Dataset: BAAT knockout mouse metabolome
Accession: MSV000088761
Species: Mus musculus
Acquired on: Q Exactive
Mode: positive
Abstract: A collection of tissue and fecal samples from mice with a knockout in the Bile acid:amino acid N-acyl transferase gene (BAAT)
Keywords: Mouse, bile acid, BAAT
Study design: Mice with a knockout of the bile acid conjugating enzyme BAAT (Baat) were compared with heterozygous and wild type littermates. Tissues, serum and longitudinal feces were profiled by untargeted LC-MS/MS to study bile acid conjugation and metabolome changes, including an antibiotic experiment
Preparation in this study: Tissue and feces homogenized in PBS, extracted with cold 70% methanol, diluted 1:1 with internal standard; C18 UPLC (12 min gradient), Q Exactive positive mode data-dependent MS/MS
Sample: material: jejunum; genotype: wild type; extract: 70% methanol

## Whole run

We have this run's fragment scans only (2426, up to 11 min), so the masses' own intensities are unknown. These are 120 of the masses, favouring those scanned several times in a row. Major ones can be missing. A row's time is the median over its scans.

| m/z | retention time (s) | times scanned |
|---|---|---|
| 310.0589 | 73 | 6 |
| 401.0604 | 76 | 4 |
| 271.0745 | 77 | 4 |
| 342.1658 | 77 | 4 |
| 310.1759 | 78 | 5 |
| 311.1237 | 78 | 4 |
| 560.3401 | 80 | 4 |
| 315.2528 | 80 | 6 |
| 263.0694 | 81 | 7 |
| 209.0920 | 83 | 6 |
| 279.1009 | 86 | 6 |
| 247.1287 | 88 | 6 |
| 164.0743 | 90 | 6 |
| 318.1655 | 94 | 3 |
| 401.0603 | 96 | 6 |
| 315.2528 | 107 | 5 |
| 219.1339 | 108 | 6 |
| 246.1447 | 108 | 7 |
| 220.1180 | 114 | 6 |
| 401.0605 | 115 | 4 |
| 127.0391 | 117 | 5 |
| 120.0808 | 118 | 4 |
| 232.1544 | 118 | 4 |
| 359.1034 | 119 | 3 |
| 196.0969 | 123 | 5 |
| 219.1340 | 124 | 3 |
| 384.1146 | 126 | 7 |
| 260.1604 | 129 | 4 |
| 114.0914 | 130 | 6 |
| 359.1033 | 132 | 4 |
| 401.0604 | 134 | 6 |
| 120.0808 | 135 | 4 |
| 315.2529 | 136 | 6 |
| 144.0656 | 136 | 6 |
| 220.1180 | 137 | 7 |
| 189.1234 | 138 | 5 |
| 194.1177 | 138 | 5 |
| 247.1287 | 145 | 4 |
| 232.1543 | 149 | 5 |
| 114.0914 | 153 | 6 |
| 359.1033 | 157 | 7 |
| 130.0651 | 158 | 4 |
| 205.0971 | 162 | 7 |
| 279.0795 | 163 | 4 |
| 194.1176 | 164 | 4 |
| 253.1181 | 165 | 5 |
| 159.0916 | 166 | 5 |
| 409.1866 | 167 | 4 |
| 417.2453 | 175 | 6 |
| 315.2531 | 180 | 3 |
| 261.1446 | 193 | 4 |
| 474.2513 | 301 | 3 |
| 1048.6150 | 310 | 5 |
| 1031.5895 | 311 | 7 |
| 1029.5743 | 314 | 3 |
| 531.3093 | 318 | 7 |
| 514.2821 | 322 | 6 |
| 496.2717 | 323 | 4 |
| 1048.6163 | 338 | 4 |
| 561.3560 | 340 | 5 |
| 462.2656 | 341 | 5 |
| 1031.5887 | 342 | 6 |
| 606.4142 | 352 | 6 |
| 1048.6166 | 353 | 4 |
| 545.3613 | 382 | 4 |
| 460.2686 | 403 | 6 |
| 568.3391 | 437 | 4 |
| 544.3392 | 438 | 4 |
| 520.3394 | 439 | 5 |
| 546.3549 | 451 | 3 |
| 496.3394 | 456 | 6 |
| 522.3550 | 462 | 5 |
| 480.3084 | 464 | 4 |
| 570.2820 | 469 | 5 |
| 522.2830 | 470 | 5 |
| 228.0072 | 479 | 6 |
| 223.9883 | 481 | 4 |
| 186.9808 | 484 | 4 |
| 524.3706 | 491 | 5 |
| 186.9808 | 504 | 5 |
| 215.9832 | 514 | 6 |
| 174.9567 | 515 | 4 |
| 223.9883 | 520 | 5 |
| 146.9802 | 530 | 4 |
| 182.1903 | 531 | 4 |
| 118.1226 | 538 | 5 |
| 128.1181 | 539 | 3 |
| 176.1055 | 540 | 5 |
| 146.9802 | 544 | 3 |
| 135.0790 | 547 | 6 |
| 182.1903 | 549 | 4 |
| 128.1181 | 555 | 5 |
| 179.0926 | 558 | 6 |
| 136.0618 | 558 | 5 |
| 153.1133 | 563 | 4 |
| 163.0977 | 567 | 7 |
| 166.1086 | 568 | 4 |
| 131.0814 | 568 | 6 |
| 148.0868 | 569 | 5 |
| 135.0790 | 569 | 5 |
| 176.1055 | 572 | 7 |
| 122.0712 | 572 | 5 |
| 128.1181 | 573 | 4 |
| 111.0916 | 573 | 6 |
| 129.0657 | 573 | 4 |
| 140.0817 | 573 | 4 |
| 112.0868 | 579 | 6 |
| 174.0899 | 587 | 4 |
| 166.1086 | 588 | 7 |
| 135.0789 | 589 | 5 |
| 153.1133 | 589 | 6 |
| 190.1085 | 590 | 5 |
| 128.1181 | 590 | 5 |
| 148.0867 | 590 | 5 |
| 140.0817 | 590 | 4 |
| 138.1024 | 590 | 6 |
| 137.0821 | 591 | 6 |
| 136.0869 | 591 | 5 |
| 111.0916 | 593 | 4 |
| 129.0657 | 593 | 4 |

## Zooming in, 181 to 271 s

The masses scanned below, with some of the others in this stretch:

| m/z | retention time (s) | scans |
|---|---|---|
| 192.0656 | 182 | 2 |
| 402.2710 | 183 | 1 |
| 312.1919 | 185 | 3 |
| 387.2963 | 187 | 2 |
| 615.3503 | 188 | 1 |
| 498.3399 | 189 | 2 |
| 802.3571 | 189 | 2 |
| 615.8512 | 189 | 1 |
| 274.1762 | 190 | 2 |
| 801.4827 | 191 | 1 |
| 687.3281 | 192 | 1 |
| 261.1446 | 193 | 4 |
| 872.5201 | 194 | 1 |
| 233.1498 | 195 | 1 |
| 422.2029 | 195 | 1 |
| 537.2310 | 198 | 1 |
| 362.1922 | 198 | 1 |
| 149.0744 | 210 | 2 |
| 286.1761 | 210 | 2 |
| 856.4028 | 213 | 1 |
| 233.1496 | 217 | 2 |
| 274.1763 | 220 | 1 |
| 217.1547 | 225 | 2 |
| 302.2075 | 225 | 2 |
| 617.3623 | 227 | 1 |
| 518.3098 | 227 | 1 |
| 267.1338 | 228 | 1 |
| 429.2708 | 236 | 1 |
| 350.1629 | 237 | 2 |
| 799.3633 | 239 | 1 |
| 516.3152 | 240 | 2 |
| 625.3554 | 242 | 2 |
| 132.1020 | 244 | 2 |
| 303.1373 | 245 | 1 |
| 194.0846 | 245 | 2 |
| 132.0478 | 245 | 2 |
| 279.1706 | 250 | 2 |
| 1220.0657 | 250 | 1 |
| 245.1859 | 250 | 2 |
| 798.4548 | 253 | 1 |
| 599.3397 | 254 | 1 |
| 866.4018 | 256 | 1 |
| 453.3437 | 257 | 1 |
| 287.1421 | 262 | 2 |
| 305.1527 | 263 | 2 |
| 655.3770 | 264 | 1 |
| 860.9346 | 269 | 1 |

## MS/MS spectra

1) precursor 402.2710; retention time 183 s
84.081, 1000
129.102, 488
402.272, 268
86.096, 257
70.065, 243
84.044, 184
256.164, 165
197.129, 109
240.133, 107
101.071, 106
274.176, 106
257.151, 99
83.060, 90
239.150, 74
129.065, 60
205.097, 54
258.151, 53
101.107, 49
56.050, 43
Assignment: Likely formula C18H35N5O5 ([M+H]+, ion C18H36N5O5+). Class: Polypeptides.
Annotated peaks:
  m/z 402.272 precursor
  m/z 274.176 C12H24N3O4+ (C6H12N2O lost)
  m/z 256.164 C12H22N3O3+ (C6H14N2O2 lost)
  m/z 240.133 C11H18N3O3+ (C7H18N2O2 lost)
  m/z 239.150 C11H19N4O2+ (C7H17NO3 lost)
  m/z 205.097 C11H13N2O2+
  m/z 197.129 C10H17N2O2+
  m/z 129.102 C6H13N2O+
  m/z 129.065 C5H9N2O2+
  m/z 101.107 C5H13N2+
  m/z 101.071 C4H9N2O+
  m/z 86.096 C5H12N+
  m/z 84.081 C5H10N+
  m/z 84.044 C4H6NO+
  m/z 83.060 C4H7N2+
  m/z 70.065 C4H8N+
  m/z 56.050 C3H6N+

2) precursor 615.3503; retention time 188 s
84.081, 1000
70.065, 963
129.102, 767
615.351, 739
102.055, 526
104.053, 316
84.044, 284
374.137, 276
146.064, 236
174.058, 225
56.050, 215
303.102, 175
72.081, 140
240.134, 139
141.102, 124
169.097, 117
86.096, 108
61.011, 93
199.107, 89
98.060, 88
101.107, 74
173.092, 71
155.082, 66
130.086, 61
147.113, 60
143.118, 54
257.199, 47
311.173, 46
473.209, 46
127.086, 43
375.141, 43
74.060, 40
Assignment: Fragments with one fitting formula: 169.097 C8H13N2O2+, 155.082 C7H11N2O2+, 147.113 C6H15N2O2+, 143.118 C7H15N2O+, 141.102 C7H13N2O+, 130.086 C6H12NO2+, 129.102 C6H13N2O+, 102.055 C4H8NO2+, 101.107 C5H13N2+, 98.060 C5H8NO+, 86.096 C5H12N+, 84.081 C5H10N+, 84.044 C4H6NO+, 72.081 C4H10N+, 70.065 C4H8N+, 56.050 C3H6N+.

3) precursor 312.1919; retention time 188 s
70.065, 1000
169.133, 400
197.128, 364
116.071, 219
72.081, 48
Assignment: [M+H]+ of C15H25N3O4; a weak lead is Pro-Val-Pro, CC(C)C(NC(=O)C1CCCN1)C(=O)N1CCCC1C(=O)O or something close to it. Class: Carboxylic acids and derivatives.
Annotated peaks:
  m/z 197.128 C10H17N2O2+ (C5H9NO2 lost)
  m/z 169.133 C9H17N2O+ (C6H9NO3 lost)
  m/z 116.071 C5H10NO2+ (C10H16N2O2 lost)
  m/z 72.081 C4H10N+
  m/z 70.065 C4H8N+

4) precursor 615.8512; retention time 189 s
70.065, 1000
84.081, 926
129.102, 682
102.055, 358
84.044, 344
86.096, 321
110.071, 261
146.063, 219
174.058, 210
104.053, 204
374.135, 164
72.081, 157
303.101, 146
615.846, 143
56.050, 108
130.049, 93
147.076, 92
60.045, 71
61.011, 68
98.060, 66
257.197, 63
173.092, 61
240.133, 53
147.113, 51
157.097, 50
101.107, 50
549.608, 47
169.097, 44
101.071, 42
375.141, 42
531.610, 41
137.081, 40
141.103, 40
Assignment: Fragments with one fitting formula: 173.092 C7H13N2O3+, 157.097 C7H13N2O2+, 147.113 C6H15N2O2+, 147.076 C5H11N2O3+, 130.049 C5H8NO3+, 129.102 C6H13N2O+, 110.071 C5H8N3+, 102.055 C4H8NO2+, 98.060 C5H8NO+, 86.096 C5H12N+, 84.081 C5H10N+, 84.044 C4H6NO+, 72.081 C4H10N+, 70.065 C4H8N+, 60.045 C2H6NO+, 56.050 C3H6N+.

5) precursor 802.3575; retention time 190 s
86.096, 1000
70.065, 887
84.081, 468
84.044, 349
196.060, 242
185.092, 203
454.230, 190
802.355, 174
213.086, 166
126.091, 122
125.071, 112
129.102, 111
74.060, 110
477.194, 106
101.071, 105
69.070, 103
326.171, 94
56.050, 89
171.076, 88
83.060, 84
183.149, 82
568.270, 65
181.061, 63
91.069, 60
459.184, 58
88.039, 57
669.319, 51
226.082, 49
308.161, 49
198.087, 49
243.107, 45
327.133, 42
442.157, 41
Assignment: Best ion formula, uncertain: C32H52N9O15+. Class: Polypeptides.
Annotated peaks:
  m/z 802.355 precursor
  m/z 442.157 C17H24N5O9+
  m/z 327.133 C18H19N2O4+
  m/z 326.171 C15H24N3O5+
  m/z 243.107 C8H19O8+
  m/z 226.082 C9H12N3O4+
  m/z 213.086 C9H13N2O4+
  m/z 198.087 C8H12N3O3+
  m/z 196.060 C9H10NO4+
  m/z 185.092 C8H13N2O3+
  m/z 183.149 C10H19N2O+
  m/z 181.061 C8H9N2O3+
  m/z 171.076 C7H11N2O3+
  m/z 129.102 C6H13N2O+
  m/z 126.091 C7H12NO+
  m/z 125.071 C6H9N2O+
  m/z 101.071 C4H9N2O+
  m/z 88.039 C3H6NO2+
  m/z 86.096 C5H12N+
  m/z 84.081 C5H10N+
  m/z 84.044 C4H6NO+
  m/z 83.060 C4H7N2+
  m/z 74.060 C3H8NO+
  m/z 70.065 C4H8N+
  m/z 69.070 C5H9+
  m/z 56.050 C3H6N+
Chance of each structure for C32H51N9O15 [M+H]+:
  CCC(C)C(NC(=O)C1CCCN1C(=O)C(N)CC(=O)O)C(=O)NC(CCC(N)=O)C(=O)NC(CC(N)=O)C(=O)NC(C(=O)NC(CC(=O)O)C(=O)O)C(C)O (in silico) 12%
  not listed 88%

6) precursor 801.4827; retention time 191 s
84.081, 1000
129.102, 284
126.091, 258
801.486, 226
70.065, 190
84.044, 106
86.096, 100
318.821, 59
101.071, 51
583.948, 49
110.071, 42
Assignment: Fragments with one fitting formula: 129.102 C6H13N2O+, 126.091 C7H12NO+, 101.071 C4H9N2O+, 86.096 C5H12N+, 84.081 C5H10N+, 84.044 C4H6NO+, 70.065 C4H8N+.

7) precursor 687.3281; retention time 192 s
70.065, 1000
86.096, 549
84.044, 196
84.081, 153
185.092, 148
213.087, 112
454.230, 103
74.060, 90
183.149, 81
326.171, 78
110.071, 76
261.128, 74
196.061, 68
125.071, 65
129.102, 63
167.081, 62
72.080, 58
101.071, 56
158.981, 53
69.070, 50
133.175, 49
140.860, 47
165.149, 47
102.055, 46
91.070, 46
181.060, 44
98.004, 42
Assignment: Likely formula C28H46N8O12 ([M+H]+, ion C28H47N8O12+). Class: Polypeptides.
Annotated peaks:
  m/z 454.230 C20H32N5O7+
  m/z 261.128 C19H17O+
  m/z 185.092 C8H13N2O3+
  m/z 183.149 C10H19N2O+
  m/z 181.060 C8H9N2O3+
  m/z 167.081 C8H11N2O2+
  m/z 129.102 C6H13N2O+
  m/z 125.071 C6H9N2O+
  m/z 110.071 C5H8N3+
  m/z 102.055 C4H8NO2+
  m/z 101.071 C4H9N2O+
  m/z 86.096 C5H12N+
  m/z 84.081 C5H10N+
  m/z 84.044 C4H6NO+
  m/z 74.060 C3H8NO+
  m/z 72.080 C4H10N+
  m/z 70.065 C4H8N+
  m/z 69.070 C5H9+

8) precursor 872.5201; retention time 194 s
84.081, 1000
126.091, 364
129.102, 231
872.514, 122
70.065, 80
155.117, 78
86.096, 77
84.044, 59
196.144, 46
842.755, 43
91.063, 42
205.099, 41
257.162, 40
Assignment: Best ion formula, uncertain: C38H70N11O12+. Another ion of the same compound would help confirm this.
Annotated peaks:
  m/z 872.514 precursor
  m/z 196.144 C10H18N3O+
  m/z 155.117 C8H15N2O+
  m/z 129.102 C6H13N2O+
  m/z 126.091 C7H12NO+
  m/z 86.096 C5H12N+
  m/z 84.081 C5H10N+
  m/z 84.044 C4H6NO+
  m/z 70.065 C4H8N+

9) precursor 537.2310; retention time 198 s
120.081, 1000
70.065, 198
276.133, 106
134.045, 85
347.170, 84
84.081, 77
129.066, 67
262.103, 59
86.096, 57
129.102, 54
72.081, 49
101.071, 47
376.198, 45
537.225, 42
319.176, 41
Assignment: Likely formula C23H32N6O9 ([M+H]+, ion C23H33N6O9+).
Annotated peaks:
  m/z 537.225 precursor
  m/z 262.103 C9H16N3O6+
  m/z 129.102 C6H13N2O+
  m/z 129.066 C5H9N2O2+
  m/z 120.081 C8H10N+
  m/z 101.071 C4H9N2O+
  m/z 86.096 C5H12N+
  m/z 84.081 C5H10N+
  m/z 72.081 C4H10N+
  m/z 70.065 C4H8N+

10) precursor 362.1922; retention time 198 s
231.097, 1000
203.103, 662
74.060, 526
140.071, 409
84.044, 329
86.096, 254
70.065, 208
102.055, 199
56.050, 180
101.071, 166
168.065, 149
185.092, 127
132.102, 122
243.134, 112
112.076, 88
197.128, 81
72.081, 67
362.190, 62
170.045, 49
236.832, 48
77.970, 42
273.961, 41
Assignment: Likely formula C15H27N3O7 ([M+H]+, ion C15H28N3O7+). Class: Polypeptides.
Annotated peaks:
  m/z 362.190 precursor
  m/z 243.134 C11H19N2O4+ (C4H9NO3 lost)
  m/z 231.097 C9H15N2O5+ (C6H13NO2 lost)
  m/z 203.103 C8H15N2O4+ (C7H13NO3 lost)
  m/z 197.128 C10H17N2O2+ (C5H11NO5 lost)
  m/z 185.092 C8H13N2O3+ (C7H15NO4 lost)
  m/z 170.045 C7H8NO4+ (C8H20N2O3 lost)
  m/z 168.065 C8H10NO3+ (C7H18N2O4 lost)
  m/z 140.071 C7H10NO2+
  m/z 132.102 C6H14NO2+
  m/z 112.076 C6H10NO+
  m/z 102.055 C4H8NO2+
  m/z 101.071 C4H9N2O+
  m/z 86.096 C5H12N+
  m/z 84.044 C4H6NO+
  m/z 74.060 C3H8NO+
  m/z 72.081 C4H10N+
  m/z 70.065 C4H8N+
  m/z 56.050 C3H6N+
Chance of each structure for C15H27N3O7 [M+H]+:
  Thr-Glu-Leu, CC(C)CC(NC(=O)C(CCC(=O)O)NC(=O)C(N)C(C)O)C(=O)O 25%
  Thr-Glu-Ile, CCC(C)C(NC(=O)C(CCC(=O)O)NC(=O)C(N)C(C)O)C(=O)O 9%
  not listed 66%

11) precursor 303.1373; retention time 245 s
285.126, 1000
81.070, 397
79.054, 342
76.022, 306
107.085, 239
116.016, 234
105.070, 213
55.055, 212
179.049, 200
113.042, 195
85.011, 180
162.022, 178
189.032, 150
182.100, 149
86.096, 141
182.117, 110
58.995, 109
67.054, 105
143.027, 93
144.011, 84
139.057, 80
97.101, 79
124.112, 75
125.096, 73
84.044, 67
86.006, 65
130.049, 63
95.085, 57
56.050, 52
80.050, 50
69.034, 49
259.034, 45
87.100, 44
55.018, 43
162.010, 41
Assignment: Composition C13H23N2O4S+; not identified further.
Annotated peaks:
  m/z 285.126 C13H21N2O3S+ (H2O lost)
  m/z 189.032 C6H9N2O3S+ (C7H14O lost)
  m/z 182.117 C10H16NO2+ (C3H7NO2S lost)
  m/z 182.100 C10H16NS+ (C3H7NO4 lost)
  m/z 179.049 C5H11N2O3S+ (C8H12O lost)
  m/z 162.022 C5H8NO3S+ (C8H15NO lost)
  m/z 144.011 C5H6NO2S+ (C8H17NO2 lost)
  m/z 143.027 C5H7N2OS+ (C8H16O3 lost)
  m/z 139.057 C8H11S+ (C5H12N2O4 lost)
  m/z 130.049 C5H8NO3+ (C8H15NOS lost)
  m/z 125.096 C8H13O+ (C5H10N2O3S lost)
  m/z 124.112 C8H14N+ (C5H9NO4S lost)
  m/z 116.016 C4H6NOS+ (C9H17NO3 lost)
  m/z 113.042 C6H9S+ (C7H14N2O4 lost)
  m/z 107.085 C8H11+ (C5H12N2O4S lost)
  m/z 105.070 C8H9+ (C5H14N2O4S lost)
  m/z 97.101 C7H13+
  m/z 95.085 C7H11+
  m/z 86.096 C5H12N+
  m/z 86.006 C3H4NS+
  m/z 85.011 C4H5S+
  m/z 84.044 C4H6NO+
  m/z 81.070 C6H9+
  m/z 80.050 C5H6N+
  m/z 79.054 C6H7+
  m/z 76.022 C2H6NS+
  m/z 69.034 C4H5O+
  m/z 67.054 C5H7+
  m/z 58.995 C2H3S+
  m/z 56.050 C3H6N+
  m/z 55.055 C4H7+
  m/z 55.018 C3H3O+

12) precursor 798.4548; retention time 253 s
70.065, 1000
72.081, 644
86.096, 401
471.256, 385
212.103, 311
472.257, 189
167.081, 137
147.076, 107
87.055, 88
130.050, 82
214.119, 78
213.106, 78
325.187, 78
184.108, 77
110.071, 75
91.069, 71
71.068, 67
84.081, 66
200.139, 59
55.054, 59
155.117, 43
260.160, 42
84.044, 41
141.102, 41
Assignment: Likely formula C35H60N10O11 ([M+H]+, ion C35H61N10O11+). The selected precursor is its M+1 isotope peak.

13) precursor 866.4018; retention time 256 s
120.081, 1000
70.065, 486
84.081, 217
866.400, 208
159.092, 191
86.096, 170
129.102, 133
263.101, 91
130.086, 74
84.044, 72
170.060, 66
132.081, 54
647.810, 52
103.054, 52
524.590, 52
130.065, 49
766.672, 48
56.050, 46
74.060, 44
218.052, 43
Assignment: Likely formula C41H55N9O12 ([M+H]+, ion C41H56N9O12+). Class: Polypeptides.
Annotated peaks:
  m/z 866.400 precursor
  m/z 218.052 C5H8N5O5+
  m/z 170.060 C11H8NO+
  m/z 159.092 C10H11N2+
  m/z 132.081 C9H10N+
  m/z 130.086 C6H12NO2+
  m/z 130.065 C9H8N+
  m/z 129.102 C6H13N2O+
  m/z 120.081 C8H10N+
  m/z 103.054 C8H7+
  m/z 86.096 C5H12N+
  m/z 84.081 C5H10N+
  m/z 84.044 C4H6NO+
  m/z 74.060 C3H8NO+
  m/z 70.065 C4H8N+
  m/z 56.050 C3H6N+
Chance of each structure for C41H55N9O12 [M+H]+:
  CC(=O)NC(C)C(=O)NC(Cc1ccccc1)C(=O)NC(CC(=O)O)C(=O)NCC(=O)NC(C(=O)NC(Cc1c[nH]c2ccccc12)C(=O)NC(CCCCN)C(=O)O)C(C)O (in silico) 12%
  not listed 88%

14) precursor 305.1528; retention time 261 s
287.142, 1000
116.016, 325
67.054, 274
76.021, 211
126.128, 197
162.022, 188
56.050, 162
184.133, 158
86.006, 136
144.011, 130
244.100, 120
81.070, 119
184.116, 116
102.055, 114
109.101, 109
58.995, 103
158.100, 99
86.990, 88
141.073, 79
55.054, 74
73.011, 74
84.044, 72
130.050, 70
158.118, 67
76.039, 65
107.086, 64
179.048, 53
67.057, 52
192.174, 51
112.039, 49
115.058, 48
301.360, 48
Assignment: Likely formula C13H24N2O4S ([M+H]+, ion C13H25N2O4S+). Class: Carboxylic acids and derivatives.
Annotated peaks:
  m/z 287.142 C13H23N2O3S+ (H2O lost)
  m/z 244.100 C11H18NO3S+ (C2H7NO lost)
  m/z 184.133 C10H18NO2+ (C3H7NO2S lost)
  m/z 184.116 C10H18NS+ (C3H7NO4 lost)
  m/z 179.048 C5H11N2O3S+ (C8H14O lost)
  m/z 162.022 C5H8NO3S+ (C8H17NO lost)
  m/z 158.118 C8H16NO2+ (C5H9NO2S lost)
  m/z 158.100 C8H16NS+ (C5H9NO4 lost)
  m/z 144.011 C5H6NO2S+ (C8H19NO2 lost)
  m/z 141.073 C8H13S+ (C5H12N2O4 lost)
  m/z 130.050 C5H8NO3+ (C8H17NOS lost)
  m/z 126.128 C8H16N+ (C5H9NO4S lost)
  m/z 116.016 C4H6NOS+ (C9H19NO3 lost)
  m/z 115.058 C6H11S+ (C7H14N2O4 lost)
  m/z 112.039 C5H6NO2+ (C8H19NO2S lost)
  m/z 109.101 C8H13+ (C5H12N2O4S lost)
  m/z 107.086 C8H11+ (C5H14N2O4S lost)
  m/z 102.055 C4H8NO2+
  m/z 86.990 C3H3OS+
  m/z 86.006 C3H4NS+
  m/z 84.044 C4H6NO+
  m/z 81.070 C6H9+
  m/z 76.039 C2H6NO2+
  m/z 76.021 C2H6NS+
  m/z 73.011 C3H5S+
  m/z 67.054 C5H7+
  m/z 58.995 C2H3S+
  m/z 56.050 C3H6N+
  m/z 55.054 C4H7+

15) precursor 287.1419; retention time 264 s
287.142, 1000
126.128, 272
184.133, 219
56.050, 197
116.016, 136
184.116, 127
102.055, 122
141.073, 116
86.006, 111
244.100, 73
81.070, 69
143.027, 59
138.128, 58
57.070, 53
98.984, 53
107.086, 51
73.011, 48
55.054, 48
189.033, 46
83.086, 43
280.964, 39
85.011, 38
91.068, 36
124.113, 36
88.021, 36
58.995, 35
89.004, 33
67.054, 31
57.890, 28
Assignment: Comes out with scan 14, and together they fit one molecule, C13H24N2O4S, as [M+H]+ there and [M+H-H2O]+ here. The ion is then C13H23N2O3S+.
Annotated peaks:
  m/z 287.142 precursor
  m/z 244.100 C11H18NO3S+ (C2H5N lost)
  m/z 189.033 C6H9N2O3S+ (C7H14 lost)
  m/z 184.133 C10H18NO2+ (C3H5NOS lost)
  m/z 184.116 C10H18NS+ (C3H5NO3 lost)
  m/z 143.027 C5H7N2OS+ (C8H16O2 lost)
  m/z 141.073 C8H13S+ (C5H10N2O3 lost)
  m/z 138.128 C9H16N+ (C4H7NO3S lost)
  m/z 126.128 C8H16N+ (C5H7NO3S lost)
  m/z 124.113 C8H14N+ (C5H9NO3S lost)
  m/z 116.016 C4H6NOS+ (C9H17NO2 lost)
  m/z 107.086 C8H11+ (C5H12N2O3S lost)
  m/z 102.055 C4H8NO2+ (C9H15NOS lost)
  m/z 88.021 C3H6NS+ (C10H17NO3 lost)
  m/z 86.006 C3H4NS+
  m/z 85.011 C4H5S+
  m/z 83.086 C6H11+
  m/z 81.070 C6H9+
  m/z 73.011 C3H5S+
  m/z 67.054 C5H7+
  m/z 58.995 C2H3S+
  m/z 57.070 C4H9+
  m/z 56.050 C3H6N+
  m/z 55.054 C4H7+

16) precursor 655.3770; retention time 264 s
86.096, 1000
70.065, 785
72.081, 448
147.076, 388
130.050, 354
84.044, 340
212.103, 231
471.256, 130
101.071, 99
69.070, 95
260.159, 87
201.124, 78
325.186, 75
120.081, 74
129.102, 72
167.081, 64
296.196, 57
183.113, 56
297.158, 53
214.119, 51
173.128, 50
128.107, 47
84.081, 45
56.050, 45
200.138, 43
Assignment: Likely formula C29H50N8O9 ([M+H]+, ion C29H51N8O9+). Class: Polypeptides.
Annotated peaks:
  m/z 296.196 C15H26N3O3+
  m/z 214.119 C9H16N3O3+
  m/z 212.103 C9H14N3O3+
  m/z 201.124 C9H17N2O3+
  m/z 183.113 C9H15N2O2+
  m/z 173.128 C8H17N2O2+
  m/z 167.081 C8H11N2O2+
  m/z 147.076 C5H11N2O3+
  m/z 130.050 C5H8NO3+
  m/z 129.102 C6H13N2O+
  m/z 128.107 C7H14NO+
  m/z 120.081 C8H10N+
  m/z 101.071 C4H9N2O+
  m/z 86.096 C5H12N+
  m/z 84.081 C5H10N+
  m/z 84.044 C4H6NO+
  m/z 72.081 C4H10N+
  m/z 70.065 C4H8N+
  m/z 69.070 C5H9+
  m/z 56.050 C3H6N+

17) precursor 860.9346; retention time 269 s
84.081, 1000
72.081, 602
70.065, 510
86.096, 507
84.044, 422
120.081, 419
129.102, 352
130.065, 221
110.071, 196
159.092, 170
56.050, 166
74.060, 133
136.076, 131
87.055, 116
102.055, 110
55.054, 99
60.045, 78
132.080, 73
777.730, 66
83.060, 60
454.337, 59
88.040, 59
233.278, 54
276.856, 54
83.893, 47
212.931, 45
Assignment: Fragments with one fitting formula: 159.092 C10H11N2+, 136.076 C8H10NO+, 132.080 C9H10N+, 130.065 C9H8N+, 129.102 C6H13N2O+, 120.081 C8H10N+, 110.071 C5H8N3+, 102.055 C4H8NO2+, 88.040 C3H6NO2+, 87.055 C3H7N2O+, 86.096 C5H12N+, 84.081 C5H10N+, 84.044 C4H6NO+, 83.060 C4H7N2+, 74.060 C3H8NO+, 72.081 C4H10N+, 70.065 C4H8N+, 60.045 C2H6NO+, 56.050 C3H6N+, 55.054 C4H7+.

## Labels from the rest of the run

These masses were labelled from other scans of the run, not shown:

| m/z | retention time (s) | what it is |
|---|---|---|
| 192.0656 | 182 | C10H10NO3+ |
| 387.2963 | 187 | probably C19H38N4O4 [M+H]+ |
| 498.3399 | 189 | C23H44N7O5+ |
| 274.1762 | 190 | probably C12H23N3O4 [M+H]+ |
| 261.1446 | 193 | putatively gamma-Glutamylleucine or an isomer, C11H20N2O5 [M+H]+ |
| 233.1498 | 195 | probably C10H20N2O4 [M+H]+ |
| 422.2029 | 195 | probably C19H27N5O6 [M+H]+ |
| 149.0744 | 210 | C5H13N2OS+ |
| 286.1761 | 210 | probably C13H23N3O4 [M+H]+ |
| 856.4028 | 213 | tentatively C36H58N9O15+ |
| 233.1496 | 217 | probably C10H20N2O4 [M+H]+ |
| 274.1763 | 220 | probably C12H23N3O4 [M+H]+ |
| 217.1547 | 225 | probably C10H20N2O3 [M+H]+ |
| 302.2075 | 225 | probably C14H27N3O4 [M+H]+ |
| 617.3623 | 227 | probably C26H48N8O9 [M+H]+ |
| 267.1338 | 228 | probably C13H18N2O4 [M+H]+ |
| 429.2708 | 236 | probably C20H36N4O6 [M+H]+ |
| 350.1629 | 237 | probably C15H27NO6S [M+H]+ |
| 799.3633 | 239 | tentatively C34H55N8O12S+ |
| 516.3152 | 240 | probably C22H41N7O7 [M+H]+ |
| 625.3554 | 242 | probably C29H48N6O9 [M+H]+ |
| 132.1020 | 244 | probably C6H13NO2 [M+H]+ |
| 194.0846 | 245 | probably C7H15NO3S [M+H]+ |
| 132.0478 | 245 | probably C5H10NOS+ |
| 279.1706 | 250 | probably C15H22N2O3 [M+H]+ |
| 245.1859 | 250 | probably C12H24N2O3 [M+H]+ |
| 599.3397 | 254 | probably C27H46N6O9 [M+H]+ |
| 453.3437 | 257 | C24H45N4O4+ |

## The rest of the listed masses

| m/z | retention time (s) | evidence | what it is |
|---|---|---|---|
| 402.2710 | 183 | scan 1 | probably C18H35N5O5 [M+H]+ |
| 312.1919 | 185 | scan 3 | tentatively Pro-Val-Pro or an isomer, C15H25N3O4 [M+H]+ |
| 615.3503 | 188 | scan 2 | unknown |
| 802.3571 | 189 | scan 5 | tentatively C32H52N9O15+ |
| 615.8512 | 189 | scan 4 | unknown |
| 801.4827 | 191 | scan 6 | unknown |
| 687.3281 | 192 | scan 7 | probably C28H46N8O12 [M+H]+ |
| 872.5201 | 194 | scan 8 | tentatively C38H70N11O12+ |
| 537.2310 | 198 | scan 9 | probably C23H32N6O9 [M+H]+ |
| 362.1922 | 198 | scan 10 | probably C15H27N3O7 [M+H]+ |
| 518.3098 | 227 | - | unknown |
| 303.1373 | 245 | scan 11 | C13H23N2O4S+ |
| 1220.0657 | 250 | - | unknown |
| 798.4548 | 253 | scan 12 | perhaps an isotope peak of C35H61N10O11+ |
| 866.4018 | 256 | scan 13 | probably C41H55N9O12 [M+H]+ |
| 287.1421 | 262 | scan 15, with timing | probably [M+H-H2O]+ of the molecule that gives 305.1527 (C13H24N2O4S) |
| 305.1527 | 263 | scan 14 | probably C13H24N2O4S [M+H]+ |
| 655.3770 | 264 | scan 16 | probably C29H50N8O9 [M+H]+ |
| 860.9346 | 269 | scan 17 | unknown |

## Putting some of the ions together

- At 263 s, 2 masses probably come from one molecule, C13H24N2O4S: 305.1527 [M+H]+ and 287.1421 [M+H-H2O]+.